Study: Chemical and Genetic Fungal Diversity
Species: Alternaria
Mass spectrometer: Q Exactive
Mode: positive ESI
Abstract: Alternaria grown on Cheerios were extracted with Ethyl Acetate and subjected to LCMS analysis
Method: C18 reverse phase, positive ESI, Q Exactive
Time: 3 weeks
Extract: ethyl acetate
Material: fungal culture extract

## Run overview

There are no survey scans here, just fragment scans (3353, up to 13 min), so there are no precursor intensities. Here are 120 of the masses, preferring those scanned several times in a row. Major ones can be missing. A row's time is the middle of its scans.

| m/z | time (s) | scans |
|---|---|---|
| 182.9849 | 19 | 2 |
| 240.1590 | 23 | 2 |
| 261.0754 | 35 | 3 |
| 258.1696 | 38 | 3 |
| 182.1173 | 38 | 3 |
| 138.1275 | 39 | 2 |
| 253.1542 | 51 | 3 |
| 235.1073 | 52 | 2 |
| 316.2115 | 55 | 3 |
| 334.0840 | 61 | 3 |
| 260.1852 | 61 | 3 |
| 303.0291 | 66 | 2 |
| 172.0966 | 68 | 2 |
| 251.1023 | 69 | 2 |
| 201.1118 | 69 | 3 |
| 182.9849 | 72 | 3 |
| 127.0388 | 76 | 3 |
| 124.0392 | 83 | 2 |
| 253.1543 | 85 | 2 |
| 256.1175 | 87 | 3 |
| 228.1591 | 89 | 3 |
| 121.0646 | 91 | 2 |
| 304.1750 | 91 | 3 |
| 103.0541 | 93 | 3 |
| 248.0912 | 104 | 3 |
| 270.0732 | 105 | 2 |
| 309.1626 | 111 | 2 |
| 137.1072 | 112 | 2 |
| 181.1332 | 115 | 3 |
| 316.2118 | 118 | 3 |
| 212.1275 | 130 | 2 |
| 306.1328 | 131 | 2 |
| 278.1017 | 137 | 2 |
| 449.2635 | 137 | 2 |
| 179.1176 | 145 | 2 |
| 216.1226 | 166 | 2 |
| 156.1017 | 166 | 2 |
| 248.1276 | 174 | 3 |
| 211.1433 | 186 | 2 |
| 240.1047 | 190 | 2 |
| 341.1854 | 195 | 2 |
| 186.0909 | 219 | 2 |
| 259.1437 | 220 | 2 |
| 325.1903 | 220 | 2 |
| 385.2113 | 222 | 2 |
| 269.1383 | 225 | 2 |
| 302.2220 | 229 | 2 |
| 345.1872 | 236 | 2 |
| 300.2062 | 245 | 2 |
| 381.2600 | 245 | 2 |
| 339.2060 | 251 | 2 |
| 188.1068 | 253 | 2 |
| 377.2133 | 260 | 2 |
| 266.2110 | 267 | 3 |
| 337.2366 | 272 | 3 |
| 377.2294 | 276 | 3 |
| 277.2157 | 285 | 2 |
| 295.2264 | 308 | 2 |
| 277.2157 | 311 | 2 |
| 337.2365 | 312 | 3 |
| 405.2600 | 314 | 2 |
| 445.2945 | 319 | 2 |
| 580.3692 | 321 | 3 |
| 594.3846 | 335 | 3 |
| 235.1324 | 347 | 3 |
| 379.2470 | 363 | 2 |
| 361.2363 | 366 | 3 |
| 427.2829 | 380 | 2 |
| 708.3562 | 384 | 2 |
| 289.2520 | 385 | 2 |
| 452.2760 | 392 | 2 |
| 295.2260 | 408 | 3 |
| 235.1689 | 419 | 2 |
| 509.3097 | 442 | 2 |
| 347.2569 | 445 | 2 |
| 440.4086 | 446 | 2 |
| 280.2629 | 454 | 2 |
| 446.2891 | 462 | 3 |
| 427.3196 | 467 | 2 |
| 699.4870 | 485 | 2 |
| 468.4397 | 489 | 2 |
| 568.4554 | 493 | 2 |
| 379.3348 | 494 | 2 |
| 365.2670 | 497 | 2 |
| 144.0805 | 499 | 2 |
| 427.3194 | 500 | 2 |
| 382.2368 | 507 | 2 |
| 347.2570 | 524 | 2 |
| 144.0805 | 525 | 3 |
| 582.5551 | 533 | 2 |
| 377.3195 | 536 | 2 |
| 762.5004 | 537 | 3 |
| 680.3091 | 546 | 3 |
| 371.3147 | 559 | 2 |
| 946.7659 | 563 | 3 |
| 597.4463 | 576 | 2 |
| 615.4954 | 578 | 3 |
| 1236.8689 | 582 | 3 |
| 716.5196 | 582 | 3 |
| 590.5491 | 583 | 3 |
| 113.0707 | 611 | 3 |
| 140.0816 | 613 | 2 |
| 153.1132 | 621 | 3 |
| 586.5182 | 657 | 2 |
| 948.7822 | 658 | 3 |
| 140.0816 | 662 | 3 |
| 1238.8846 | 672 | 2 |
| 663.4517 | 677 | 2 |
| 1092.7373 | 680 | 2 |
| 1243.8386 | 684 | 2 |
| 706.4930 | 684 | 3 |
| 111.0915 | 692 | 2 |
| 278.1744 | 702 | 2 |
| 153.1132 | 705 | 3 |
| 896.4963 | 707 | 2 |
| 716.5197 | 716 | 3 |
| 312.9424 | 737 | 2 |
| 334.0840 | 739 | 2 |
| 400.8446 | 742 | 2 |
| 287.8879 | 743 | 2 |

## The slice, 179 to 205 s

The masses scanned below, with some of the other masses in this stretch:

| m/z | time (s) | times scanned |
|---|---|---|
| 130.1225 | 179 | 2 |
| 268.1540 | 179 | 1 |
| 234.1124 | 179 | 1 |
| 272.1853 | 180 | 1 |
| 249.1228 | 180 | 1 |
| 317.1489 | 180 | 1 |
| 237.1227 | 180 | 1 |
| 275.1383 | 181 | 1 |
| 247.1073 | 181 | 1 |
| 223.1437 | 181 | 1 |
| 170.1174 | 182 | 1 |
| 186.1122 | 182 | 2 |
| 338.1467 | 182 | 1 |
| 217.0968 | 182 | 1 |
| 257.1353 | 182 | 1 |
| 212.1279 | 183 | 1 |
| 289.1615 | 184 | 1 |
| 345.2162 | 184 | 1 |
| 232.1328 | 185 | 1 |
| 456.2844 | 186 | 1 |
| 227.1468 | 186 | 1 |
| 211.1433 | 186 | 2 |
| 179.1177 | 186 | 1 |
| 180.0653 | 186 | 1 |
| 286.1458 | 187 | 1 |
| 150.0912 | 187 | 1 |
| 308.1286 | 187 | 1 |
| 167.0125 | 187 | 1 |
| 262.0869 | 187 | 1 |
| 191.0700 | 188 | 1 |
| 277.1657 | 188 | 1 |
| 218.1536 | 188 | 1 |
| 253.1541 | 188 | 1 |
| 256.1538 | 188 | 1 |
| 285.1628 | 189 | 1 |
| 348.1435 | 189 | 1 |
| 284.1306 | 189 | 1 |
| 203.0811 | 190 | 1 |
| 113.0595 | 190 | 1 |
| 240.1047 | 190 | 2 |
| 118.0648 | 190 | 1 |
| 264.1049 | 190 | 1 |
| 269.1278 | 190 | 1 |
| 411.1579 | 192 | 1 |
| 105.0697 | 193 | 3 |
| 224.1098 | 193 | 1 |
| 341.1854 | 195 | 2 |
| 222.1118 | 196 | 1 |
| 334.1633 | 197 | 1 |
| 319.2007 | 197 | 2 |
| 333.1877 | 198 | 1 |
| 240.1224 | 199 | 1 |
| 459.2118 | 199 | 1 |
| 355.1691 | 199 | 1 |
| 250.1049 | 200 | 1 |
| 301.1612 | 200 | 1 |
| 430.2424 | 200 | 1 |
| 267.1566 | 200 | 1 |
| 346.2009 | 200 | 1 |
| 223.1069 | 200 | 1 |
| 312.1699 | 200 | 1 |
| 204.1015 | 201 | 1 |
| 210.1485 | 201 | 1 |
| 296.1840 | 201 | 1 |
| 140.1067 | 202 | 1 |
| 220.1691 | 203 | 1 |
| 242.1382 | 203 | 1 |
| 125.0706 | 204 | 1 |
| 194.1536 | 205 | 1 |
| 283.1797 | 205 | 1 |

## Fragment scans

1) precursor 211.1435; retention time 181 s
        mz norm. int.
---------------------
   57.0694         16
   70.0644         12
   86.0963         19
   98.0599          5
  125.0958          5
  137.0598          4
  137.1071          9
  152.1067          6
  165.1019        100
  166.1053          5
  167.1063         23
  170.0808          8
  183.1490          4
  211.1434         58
Ion C11H19N2O2+, likely [M+H]+ of C11H18N2O2; structure open. Estimated probability 0.98.
Peak assignments: m/z 211.1434 precursor; m/z 183.1490 C10H19N2O+ (CO lost); m/z 165.1019 C9H13N2O+ (C2H6O lost); m/z 152.1067 C9H14NO+ (C2H5NO lost); m/z 137.1071 C8H13N2+ (C3H6O2 lost); m/z 137.0598 C8H9O2+ (C3H10N2 lost); m/z 125.0958 C8H13O+ (C3H6N2O lost); m/z 98.0599 C5H8NO+ (C6H11NO lost); m/z 86.0963 C5H12N+ (C6H7NO2 lost); m/z 70.0644 C4H8N+ (C7H11NO2 lost); m/z 57.0694 C4H9+ (C7H10N2O2 lost)
Ranked candidates for C11H18N2O2 [M+H]+: Cyclo(proline-leucine), CC(C)CC1NC(=O)C2CCCN2C1=O, p=46%; other, p=54%

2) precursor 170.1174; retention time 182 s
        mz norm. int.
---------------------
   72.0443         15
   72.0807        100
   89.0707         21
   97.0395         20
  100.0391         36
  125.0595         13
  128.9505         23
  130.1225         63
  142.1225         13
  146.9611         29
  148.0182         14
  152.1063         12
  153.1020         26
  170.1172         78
Composition C9H16NO2+; not identified further. Estimated probability 0.95.
Peak assignments: m/z 170.1172 precursor; m/z 152.1063 C9H14NO+ (H2O lost); m/z 142.1225 C8H16NO+ (CO lost); m/z 125.0595 C7H9O2+ (C2H7N lost); m/z 100.0391 C4H6NO2+ (C5H10 lost); m/z 72.0807 C4H10N+ (C5H6O2 lost); m/z 72.0443 C3H6NO+ (C6H10O lost)

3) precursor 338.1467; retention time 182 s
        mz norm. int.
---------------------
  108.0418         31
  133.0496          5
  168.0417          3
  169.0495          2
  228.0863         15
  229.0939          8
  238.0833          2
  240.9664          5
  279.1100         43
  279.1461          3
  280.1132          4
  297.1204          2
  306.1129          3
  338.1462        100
Ion formula probably C17H21N3NaO3+. Estimated probability 0.59.
Peak assignments: m/z 338.1462 precursor; m/z 297.1204 C15H18N2NaO3+ (C2H3N lost); m/z 279.1461 C16H20N2NaO+ (CHNO2 lost); m/z 279.1100 C15H16N2NaO2+ (C2H5NO lost); m/z 238.0833 C13H13NNaO2+ (C4H8N2O lost); m/z 229.0939 C11H14N2NaO2+ (C6H7NO lost); m/z 228.0863 C11H13N2NaO2+•; m/z 168.0417 C9H7NNaO+ (C8H14N2O2 lost); m/z 108.0418 C4H7NNaO+

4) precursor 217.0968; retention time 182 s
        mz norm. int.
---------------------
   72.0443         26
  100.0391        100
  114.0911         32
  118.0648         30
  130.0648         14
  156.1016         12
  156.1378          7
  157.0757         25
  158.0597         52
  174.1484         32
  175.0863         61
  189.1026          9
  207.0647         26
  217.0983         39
Composition C12H13N2O2+; not identified further. Estimated probability 1.00. Likely class: Indoles and derivatives.
Peak assignments: m/z 217.0983 precursor; m/z 189.1026 C11H13N2O+ (CO lost); m/z 175.0863 C10H11N2O+ (C2H2O lost); m/z 158.0597 C10H8NO+ (C2H5NO lost); m/z 157.0757 C10H9N2+ (C2H4O2 lost); m/z 130.0648 C9H8N+ (C3H5NO2 lost); m/z 118.0648 C8H8N+ (C4H5NO2 lost); m/z 100.0391 C4H6NO2+ (C8H7N lost); m/z 72.0443 C3H6NO+ (C9H7NO lost)

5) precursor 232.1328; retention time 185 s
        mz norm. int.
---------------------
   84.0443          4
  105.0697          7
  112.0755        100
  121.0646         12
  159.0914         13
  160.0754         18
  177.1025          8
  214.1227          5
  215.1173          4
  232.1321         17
Composition C14H18NO2+; not identified further. Estimated probability 0.97.
Peak assignments: m/z 232.1321 precursor; m/z 214.1227 C14H16NO+ (H2O lost); m/z 160.0754 C10H10NO+ (C4H8O lost); m/z 121.0646 C8H9O+ (C6H9NO lost); m/z 112.0755 C6H10NO+ (C8H8O lost); m/z 105.0697 C8H9+ (C6H9NO2 lost); m/z 84.0443 C4H6NO+ (C10H12O lost)

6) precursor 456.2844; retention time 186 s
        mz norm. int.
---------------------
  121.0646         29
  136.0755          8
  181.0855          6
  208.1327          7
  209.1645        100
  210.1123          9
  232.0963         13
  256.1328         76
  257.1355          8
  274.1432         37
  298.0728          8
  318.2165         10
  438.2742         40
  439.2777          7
Composition C26H38N3O4+; not identified further. Estimated probability 0.94.
Peak assignments: m/z 438.2742 C26H36N3O3+ (H2O lost); m/z 318.2165 C18H28N3O2+ (C8H10O2 lost); m/z 274.1432 C16H20NO3+ (C10H18N2O lost); m/z 256.1328 C16H18NO2+; m/z 232.0963 C13H14NO3+; m/z 210.1123 C11H16NO3+; m/z 209.1645 C12H21N2O+; m/z 208.1327 C12H18NO2+; m/z 181.0855 C10H13O3+; m/z 136.0755 C8H10NO+; m/z 121.0646 C8H9O+

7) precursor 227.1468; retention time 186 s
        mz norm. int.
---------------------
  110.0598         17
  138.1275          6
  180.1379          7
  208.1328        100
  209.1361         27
Ion C12H20NO3+, likely [M+H]+ of C12H19NO3; structure open. What was isolated is the M+1 isotope of that ion. Estimated probability 0.72.

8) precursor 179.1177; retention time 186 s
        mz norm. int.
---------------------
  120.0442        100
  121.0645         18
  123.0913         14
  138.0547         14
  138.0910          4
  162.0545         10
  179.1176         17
Composition C10H15N2O+; not identified further. Estimated probability 0.95.
Peak assignments: m/z 179.1176 precursor; m/z 138.0910 C8H12NO+ (C2H3N lost); m/z 123.0913 C7H11N2+ (C3H4O lost); m/z 121.0645 C8H9O+ (C2H6N2 lost); m/z 120.0442 C7H6NO+ (C3H9N lost)

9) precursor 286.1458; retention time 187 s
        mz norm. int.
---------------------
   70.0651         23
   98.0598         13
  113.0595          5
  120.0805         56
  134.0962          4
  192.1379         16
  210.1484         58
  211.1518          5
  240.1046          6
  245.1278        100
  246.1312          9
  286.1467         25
Small ions: 120.0805 C8H10N+, 98.0598 C5H8NO+, 70.0651 C4H8N+.

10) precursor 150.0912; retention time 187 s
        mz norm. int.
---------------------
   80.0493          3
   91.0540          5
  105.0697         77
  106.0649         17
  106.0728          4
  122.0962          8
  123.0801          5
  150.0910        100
Composition C9H12NO+; not identified further. Estimated probability 1.00.
Peak assignments: m/z 150.0910 precursor; m/z 123.0801 C8H11O+ (HCN lost); m/z 122.0962 C8H12N+ (CO lost); m/z 106.0649 C7H8N+ (C2H4O lost); m/z 105.0697 C8H9+ (CH3NO lost); m/z 91.0540 C7H7+ (C2H5NO lost); m/z 80.0493 C5H6N+ (C4H6O lost)

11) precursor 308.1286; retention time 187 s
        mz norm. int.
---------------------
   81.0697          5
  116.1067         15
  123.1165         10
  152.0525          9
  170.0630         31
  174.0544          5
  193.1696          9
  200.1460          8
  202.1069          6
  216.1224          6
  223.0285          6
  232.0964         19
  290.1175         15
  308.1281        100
Losses from the precursor: H2O to 290.1175. Small ions: 123.1165 C9H15+, 116.1067 C6H14NO+, 81.0697 C6H9+.

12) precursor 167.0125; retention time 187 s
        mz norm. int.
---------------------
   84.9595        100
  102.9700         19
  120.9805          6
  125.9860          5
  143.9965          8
Likely inorganic or metal-containing ion. Estimated probability 0.80.

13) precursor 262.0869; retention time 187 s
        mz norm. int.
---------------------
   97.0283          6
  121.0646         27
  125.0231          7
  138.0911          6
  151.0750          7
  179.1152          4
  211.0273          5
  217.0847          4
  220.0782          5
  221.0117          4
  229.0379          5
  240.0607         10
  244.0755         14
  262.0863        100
Ion formula probably C12H17NNaO2S+. Another ion of the same compound would help confirm this. Estimated probability 0.61.
Peak assignments: m/z 262.0863 precursor; m/z 244.0755 C12H15NNaOS+ (H2O lost); m/z 220.0782 C12H14NOS+; m/z 151.0750 C9H11O2+ (C3H6NNaS lost); m/z 138.0911 C8H12NO+ (C4H5NaOS lost); m/z 121.0646 C8H9O+ (C4H8NNaOS lost); m/z 97.0283 C5H5O2+ (C7H12NNaS lost)

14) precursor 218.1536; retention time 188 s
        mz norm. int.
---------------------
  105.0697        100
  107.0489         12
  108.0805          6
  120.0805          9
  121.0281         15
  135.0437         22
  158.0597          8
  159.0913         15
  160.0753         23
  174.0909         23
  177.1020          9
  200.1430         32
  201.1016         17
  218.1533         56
Ion C14H20NO+, likely [M+H]+ of C14H19NO; structure open. Estimated probability 0.79.
Peak assignments: m/z 218.1533 precursor; m/z 200.1430 C14H18N+ (H2O lost); m/z 174.0909 C11H12NO+ (C3H8 lost); m/z 160.0753 C10H10NO+ (C4H10 lost); m/z 120.0805 C8H10N+ (C6H10O lost); m/z 108.0805 C7H10N+ (C7H10O lost); m/z 107.0489 C7H7O+ (C7H13N lost); m/z 105.0697 C8H9+ (C6H11NO lost)

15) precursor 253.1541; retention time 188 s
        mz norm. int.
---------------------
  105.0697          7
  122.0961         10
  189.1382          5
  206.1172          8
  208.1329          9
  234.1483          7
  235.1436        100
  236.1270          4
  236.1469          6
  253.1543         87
Composition C13H21N2O3+; not identified further. Estimated probability 0.97.
Peak assignments: m/z 253.1543 precursor; m/z 236.1270 C13H18NO3+ (NH3 lost); m/z 235.1436 C13H19N2O2+ (H2O lost); m/z 208.1329 C12H18NO2+ (CH3NO lost); m/z 206.1172 C12H16NO2+ (CH5NO lost); m/z 189.1382 C12H17N2+ (CH2O2 + H2O lost); m/z 122.0961 C8H12N+ (C5H9NO3 lost); m/z 105.0697 C8H9+ (C5H12N2O3 lost)

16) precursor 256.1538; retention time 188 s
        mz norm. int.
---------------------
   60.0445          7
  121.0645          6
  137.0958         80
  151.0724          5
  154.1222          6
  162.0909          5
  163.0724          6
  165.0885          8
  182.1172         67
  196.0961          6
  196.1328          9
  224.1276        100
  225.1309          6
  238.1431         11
Composition C13H22NO4+; not identified further. Estimated probability 0.97.
Peak assignments: m/z 238.1431 C13H20NO3+ (H2O lost); m/z 224.1276 C12H18NO3+ (CH4O lost); m/z 196.1328 C11H18NO2+ (C2H4O2 lost); m/z 196.0961 C10H14NO3+ (C3H8O lost); m/z 182.1172 C10H16NO2+ (C3H6O2 lost); m/z 162.0909 C10H12NO+; m/z 154.1222 C9H16NO+ (C4H6O3 lost); m/z 137.0958 C9H13O+ (C4H9NO3 lost); m/z 121.0645 C8H9O+ (C5H13NO3 lost); m/z 60.0445 C2H6NO+ (C11H16O3 lost)

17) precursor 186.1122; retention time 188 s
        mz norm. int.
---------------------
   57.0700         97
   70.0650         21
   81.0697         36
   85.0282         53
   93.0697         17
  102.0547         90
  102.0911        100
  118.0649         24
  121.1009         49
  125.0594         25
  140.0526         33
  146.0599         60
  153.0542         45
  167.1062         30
Ion C9H16NO3+, likely [M+H]+ of C9H15NO3; structure open. Estimated probability 0.77.
Peak assignments: m/z 125.0594 C7H9O2+ (C2H7NO lost); m/z 118.0649 C8H8N+; m/z 102.0911 C5H12NO+ (C4H4O2 lost); m/z 102.0547 C4H8NO2+ (C5H8O lost); m/z 93.0697 C7H9+ (C2H7NO3 lost); m/z 85.0282 C4H5O2+ (C5H11NO lost); m/z 81.0697 C6H9+ (C3H7NO3 lost); m/z 70.0650 C4H8N+ (C5H8O3 lost); m/z 57.0700 C4H9+ (C5H7NO3 lost)

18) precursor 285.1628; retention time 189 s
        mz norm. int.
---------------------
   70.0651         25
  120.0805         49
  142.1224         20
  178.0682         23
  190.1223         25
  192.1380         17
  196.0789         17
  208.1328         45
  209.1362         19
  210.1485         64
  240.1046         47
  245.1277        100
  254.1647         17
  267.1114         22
Losses from the precursor: C2H7N to 240.1046. Small ions: 142.1224 C8H16NO+, 120.0805 C8H10N+, 70.0651 C4H8N+.

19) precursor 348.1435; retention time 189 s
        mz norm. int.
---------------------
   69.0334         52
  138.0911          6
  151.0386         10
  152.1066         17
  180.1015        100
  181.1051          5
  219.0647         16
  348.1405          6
Ion C18H22NO6+, likely [M+H]+ of C18H21NO6; structure open. Estimated probability 0.84.
Peak assignments: m/z 348.1405 precursor; m/z 219.0647 C12H11O4+ (C6H11NO2 lost); m/z 180.1015 C10H14NO2+ (C8H8O4 lost); m/z 152.1066 C9H14NO+ (C9H8O5 lost); m/z 151.0386 C8H7O3+ (C10H15NO3 lost); m/z 138.0911 C8H12NO+; m/z 69.0334 C4H5O+

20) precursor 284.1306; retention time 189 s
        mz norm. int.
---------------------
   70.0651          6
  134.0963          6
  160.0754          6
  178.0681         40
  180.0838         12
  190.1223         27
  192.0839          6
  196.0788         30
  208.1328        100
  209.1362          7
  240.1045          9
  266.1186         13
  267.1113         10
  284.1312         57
Ion C14H22NO3S+, likely [M+H]+ of C14H21NO3S; structure open. Estimated probability 0.80.
Peak assignments: m/z 284.1312 precursor; m/z 240.1045 C12H18NO2S+ (C2H4O lost); m/z 208.1328 C12H18NO2+ (C2H4OS lost); m/z 196.0788 C10H14NOS+ (C4H8O2 lost); m/z 192.0839 C11H14NS+ (C3H8O3 lost); m/z 190.1223 C12H16NO+ (C2H6O2S lost); m/z 180.0838 C10H14NS+ (C4H8O3 lost); m/z 178.0681 C10H12NS+ (C4H10O3 lost); m/z 160.0754 C10H10NO+; m/z 134.0963 C9H12N+ (C5H10O3S lost); m/z 70.0651 C4H8N+

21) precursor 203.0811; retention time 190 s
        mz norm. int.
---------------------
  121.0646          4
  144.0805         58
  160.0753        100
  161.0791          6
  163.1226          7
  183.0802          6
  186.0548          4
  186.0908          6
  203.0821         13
Ion C11H11N2O2+, likely [M+H]+ of C11H10N2O2; structure open. Estimated probability 0.91.
Peak assignments: m/z 203.0821 precursor; m/z 186.0548 C11H8NO2+ (NH3 lost); m/z 160.0753 C10H10NO+ (HNCO lost); m/z 144.0805 C10H10N+ (CHNO2 lost); m/z 121.0646 C8H9O+ (C3H2N2O lost)

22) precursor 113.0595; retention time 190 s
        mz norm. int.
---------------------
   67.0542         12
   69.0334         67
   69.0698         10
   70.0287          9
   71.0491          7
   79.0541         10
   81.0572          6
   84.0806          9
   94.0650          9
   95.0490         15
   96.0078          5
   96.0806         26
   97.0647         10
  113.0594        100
Losses from the precursor: H2O to 95.0490, CO2 to 69.0698, CH2O2 to 67.0542. Small ions: 97.0647 C6H9O+, 95.0490 C6H7O+, 79.0541 C6H7+, 71.0491 C4H7O+, 70.0287 C3H4NO+, 69.0698 C5H9+, 69.0334 C4H5O+, 67.0542 C5H7+.

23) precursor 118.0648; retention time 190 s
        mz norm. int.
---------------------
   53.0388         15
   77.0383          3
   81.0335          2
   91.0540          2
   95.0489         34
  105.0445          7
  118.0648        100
Composition C8H8N+; not identified further.

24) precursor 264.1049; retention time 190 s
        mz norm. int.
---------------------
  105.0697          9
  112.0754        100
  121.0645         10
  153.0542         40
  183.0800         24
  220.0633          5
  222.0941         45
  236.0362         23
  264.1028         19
Losses from the precursor: C2H2O to 222.0941. Small ions: 121.0645 C8H9O+, 112.0754 C6H10NO+, 105.0697 C8H9+.

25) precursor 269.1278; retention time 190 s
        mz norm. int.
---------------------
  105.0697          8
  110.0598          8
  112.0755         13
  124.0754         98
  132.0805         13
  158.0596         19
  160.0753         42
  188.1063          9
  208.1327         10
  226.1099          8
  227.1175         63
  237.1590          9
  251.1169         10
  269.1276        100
Composition C16H17N2O2+; not identified further. Estimated probability 0.94.
Peak assignments: m/z 269.1276 precursor; m/z 251.1169 C16H15N2O+ (H2O lost); m/z 227.1175 C14H15N2O+ (C2H2O lost); m/z 188.1063 C12H14NO+ (C4H3NO lost); m/z 160.0753 C10H10NO+ (C6H7NO lost); m/z 158.0596 C10H8NO+ (C6H9NO lost); m/z 132.0805 C9H10N+ (C7H7NO2 lost); m/z 124.0754 C7H10NO+ (C9H7NO lost); m/z 112.0755 C6H10NO+ (C10H7NO lost); m/z 110.0598 C6H8NO+ (C10H9NO lost); m/z 105.0697 C8H9+ (C8H8N2O2 lost)

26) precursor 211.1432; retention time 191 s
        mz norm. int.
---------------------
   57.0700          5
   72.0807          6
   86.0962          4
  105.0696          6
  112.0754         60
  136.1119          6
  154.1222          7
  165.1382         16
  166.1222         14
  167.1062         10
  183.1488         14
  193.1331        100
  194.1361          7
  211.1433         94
Ion C11H19N2O2+, likely [M+H]+ of C11H18N2O2; structure open. Estimated probability 0.91.
Peak assignments: m/z 211.1433 precursor; m/z 193.1331 C11H17N2O+ (H2O lost); m/z 183.1488 C10H19N2O+ (CO lost); m/z 167.1062 C10H15O2+ (CH4N2 lost); m/z 166.1222 C10H16NO+ (CH3NO lost); m/z 165.1382 C10H17N2+ (CH2O2 lost); m/z 154.1222 C9H16NO+ (C2H3NO lost); m/z 136.1119 C9H14N+ (C2H5NO2 lost); m/z 112.0754 C6H10NO+ (C5H9NO lost); m/z 105.0696 C8H9+ (C3H10N2O2 lost); m/z 86.0962 C5H12N+ (C6H7NO2 lost); m/z 72.0807 C4H10N+ (C7H9NO2 lost); m/z 57.0700 C4H9+ (C7H10N2O2 lost)
Ranked candidates for C11H18N2O2 [M+H]+: CC(C)C1N=C(O)C2(C)CCCN2C1=O, p=8%; Cyclo(proline-leucine), CC(C)CC1NC(=O)C2CCCN2C1=O, p=6%; other, p=86%

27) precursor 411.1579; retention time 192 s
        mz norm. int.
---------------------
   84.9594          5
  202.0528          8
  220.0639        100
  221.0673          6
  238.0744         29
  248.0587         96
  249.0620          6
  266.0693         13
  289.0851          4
Ion formula probably C16H29N4NaO3PS+. Estimated probability 0.51.

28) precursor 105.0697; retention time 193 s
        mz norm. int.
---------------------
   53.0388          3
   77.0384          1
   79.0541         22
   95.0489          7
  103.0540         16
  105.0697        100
Composition C8H9+; not identified further. May be an in-source fragment. Estimated probability 1.00.
Peak assignments: m/z 105.0697 precursor; m/z 79.0541 C6H7+ (C2H2 lost); m/z 77.0384 C6H5+ (C2H4 lost); m/z 53.0388 C4H5+ (C4H4 lost)

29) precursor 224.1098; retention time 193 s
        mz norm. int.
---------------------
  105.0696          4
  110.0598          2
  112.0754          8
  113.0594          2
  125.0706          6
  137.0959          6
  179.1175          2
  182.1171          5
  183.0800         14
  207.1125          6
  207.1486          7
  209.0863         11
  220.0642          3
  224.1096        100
Small ions: 137.0959 C9H13O+, 125.0706 C6H9N2O+, 112.0754 C6H10NO+, 110.0598 C6H8NO+, 105.0696 C8H9+.

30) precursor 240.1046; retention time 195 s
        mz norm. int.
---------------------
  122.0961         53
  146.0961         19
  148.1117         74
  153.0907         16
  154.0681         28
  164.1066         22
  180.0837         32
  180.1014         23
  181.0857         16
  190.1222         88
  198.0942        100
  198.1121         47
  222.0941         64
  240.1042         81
C12H18NO2S+ fits the precursor's mass; [M+H]+ of C12H17NO2S. Structure not assigned.
Peak assignments: m/z 240.1042 precursor; m/z 222.0941 C12H16NOS+ (H2O lost); m/z 198.0942 C10H16NOS+ (C2H2O lost); m/z 190.1222 C12H16NO+ (H2OS lost); m/z 180.1014 C10H14NO2+ (C2H4S lost); m/z 180.0837 C10H14NS+ (C2H4O2 lost); m/z 164.1066 C10H14NO+ (C2H4OS lost); m/z 154.0681 C8H12NS+ (C4H6O2 lost); m/z 153.0907 C9H13O2+ (C3H5NS lost); m/z 148.1117 C10H14N+ (C2H4O2S lost); m/z 146.0961 C10H12N+ (C2H6O2S lost); m/z 122.0961 C8H12N+ (C4H6O2S lost)

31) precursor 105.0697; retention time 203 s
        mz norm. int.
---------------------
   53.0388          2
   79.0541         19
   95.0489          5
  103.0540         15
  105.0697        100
Composition C8H9+; not identified further. May be an in-source fragment. Estimated probability 1.00.
Peak assignments: m/z 105.0697 precursor; m/z 79.0541 C6H7+ (C2H2 lost); m/z 53.0388 C4H5+ (C4H4 lost)

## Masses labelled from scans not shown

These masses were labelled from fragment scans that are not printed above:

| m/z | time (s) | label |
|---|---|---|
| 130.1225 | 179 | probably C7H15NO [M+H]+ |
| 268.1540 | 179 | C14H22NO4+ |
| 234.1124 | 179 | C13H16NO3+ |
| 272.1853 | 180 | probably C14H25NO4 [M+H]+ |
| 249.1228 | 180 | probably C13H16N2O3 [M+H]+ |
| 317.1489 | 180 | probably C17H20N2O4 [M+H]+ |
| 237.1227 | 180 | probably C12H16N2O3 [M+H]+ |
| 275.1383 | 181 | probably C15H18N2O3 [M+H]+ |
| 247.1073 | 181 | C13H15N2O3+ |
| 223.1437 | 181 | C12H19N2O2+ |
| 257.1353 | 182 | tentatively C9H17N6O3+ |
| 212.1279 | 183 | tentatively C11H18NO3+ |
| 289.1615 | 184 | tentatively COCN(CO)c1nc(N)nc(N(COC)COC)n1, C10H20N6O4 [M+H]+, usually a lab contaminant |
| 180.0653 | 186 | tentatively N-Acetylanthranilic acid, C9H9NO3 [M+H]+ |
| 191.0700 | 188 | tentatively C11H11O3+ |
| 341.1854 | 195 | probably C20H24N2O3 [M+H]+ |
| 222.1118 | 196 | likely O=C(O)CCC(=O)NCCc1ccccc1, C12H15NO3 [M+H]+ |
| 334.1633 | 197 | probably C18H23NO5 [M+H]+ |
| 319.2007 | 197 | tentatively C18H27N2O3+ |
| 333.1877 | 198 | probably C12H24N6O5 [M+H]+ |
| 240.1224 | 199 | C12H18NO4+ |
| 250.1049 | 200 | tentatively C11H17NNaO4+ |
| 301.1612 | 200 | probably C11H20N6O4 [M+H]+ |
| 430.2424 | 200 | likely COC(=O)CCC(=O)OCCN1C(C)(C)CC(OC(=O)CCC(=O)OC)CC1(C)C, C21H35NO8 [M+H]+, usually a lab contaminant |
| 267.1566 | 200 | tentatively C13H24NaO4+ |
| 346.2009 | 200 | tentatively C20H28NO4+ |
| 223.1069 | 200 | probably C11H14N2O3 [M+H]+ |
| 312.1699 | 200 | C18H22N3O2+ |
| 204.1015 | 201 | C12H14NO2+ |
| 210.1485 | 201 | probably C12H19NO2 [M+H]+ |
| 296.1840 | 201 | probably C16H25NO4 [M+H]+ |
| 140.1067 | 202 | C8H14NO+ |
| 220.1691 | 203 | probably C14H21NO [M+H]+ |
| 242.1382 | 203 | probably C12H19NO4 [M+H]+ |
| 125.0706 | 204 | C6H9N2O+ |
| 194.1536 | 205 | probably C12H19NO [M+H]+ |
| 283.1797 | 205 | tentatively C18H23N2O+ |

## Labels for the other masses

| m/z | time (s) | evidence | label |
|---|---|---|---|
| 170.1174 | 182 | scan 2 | C9H16NO2+ |
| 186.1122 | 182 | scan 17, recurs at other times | probably C9H15NO3 [M+H]+ (perhaps background, or a peak's tail) |
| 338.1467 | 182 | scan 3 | tentatively C17H21N3NaO3+ |
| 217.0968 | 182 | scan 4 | C12H13N2O2+ |
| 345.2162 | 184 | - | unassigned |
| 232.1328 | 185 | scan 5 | C14H18NO2+ |
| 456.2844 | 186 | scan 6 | C26H38N3O4+ |
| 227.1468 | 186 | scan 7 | perhaps an isotope peak of C12H20NO3+ |
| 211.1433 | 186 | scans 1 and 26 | probably C11H18N2O2 [M+H]+ |
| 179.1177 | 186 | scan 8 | C10H15N2O+ |
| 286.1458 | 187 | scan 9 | unassigned |
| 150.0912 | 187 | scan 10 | C9H12NO+ |
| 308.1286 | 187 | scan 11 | unassigned |
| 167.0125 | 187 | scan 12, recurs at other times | probably an inorganic or metal-containing ion (perhaps background, or a peak's tail) |
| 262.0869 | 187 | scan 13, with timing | probably [M+Na]+ of the molecule that gives 240.1047 (C12H17NO2S) |
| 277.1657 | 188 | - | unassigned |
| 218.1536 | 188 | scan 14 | probably C14H19NO [M+H]+ |
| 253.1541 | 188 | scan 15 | C13H21N2O3+ |
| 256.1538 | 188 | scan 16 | C13H22NO4+ |
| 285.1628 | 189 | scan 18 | unassigned |
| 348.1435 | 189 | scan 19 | probably C18H21NO6 [M+H]+ |
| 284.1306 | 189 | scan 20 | probably C14H21NO3S [M+H]+ |
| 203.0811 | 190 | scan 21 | probably C11H10N2O2 [M+H]+ |
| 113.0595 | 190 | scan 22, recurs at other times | unassigned (perhaps background, or a peak's tail) |
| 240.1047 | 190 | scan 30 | probably C12H17NO2S [M+H]+ |
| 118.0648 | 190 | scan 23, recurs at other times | probably C8H8N+ (perhaps background, or a peak's tail) |
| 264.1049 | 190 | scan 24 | unassigned |
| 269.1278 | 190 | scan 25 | C16H17N2O2+ |
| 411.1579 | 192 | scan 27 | tentatively C16H29N4NaO3PS+ |
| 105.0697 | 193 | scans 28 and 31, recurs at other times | C8H9+ (perhaps background, or a peak's tail) |
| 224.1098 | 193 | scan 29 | unassigned |
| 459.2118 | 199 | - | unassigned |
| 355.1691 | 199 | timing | probably [M+Na]+ of the molecule that gives 333.1877 (C12H24N6O5) |

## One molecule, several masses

- At 190 s, 2 masses probably come from one molecule, C12H17NO2S: 240.1047 [M+H]+ and 262.0869 [M+Na]+.
- At 198 s, 2 masses probably come from one molecule, C12H24N6O5: 333.1877 [M+H]+ and 355.1691 [M+Na]+.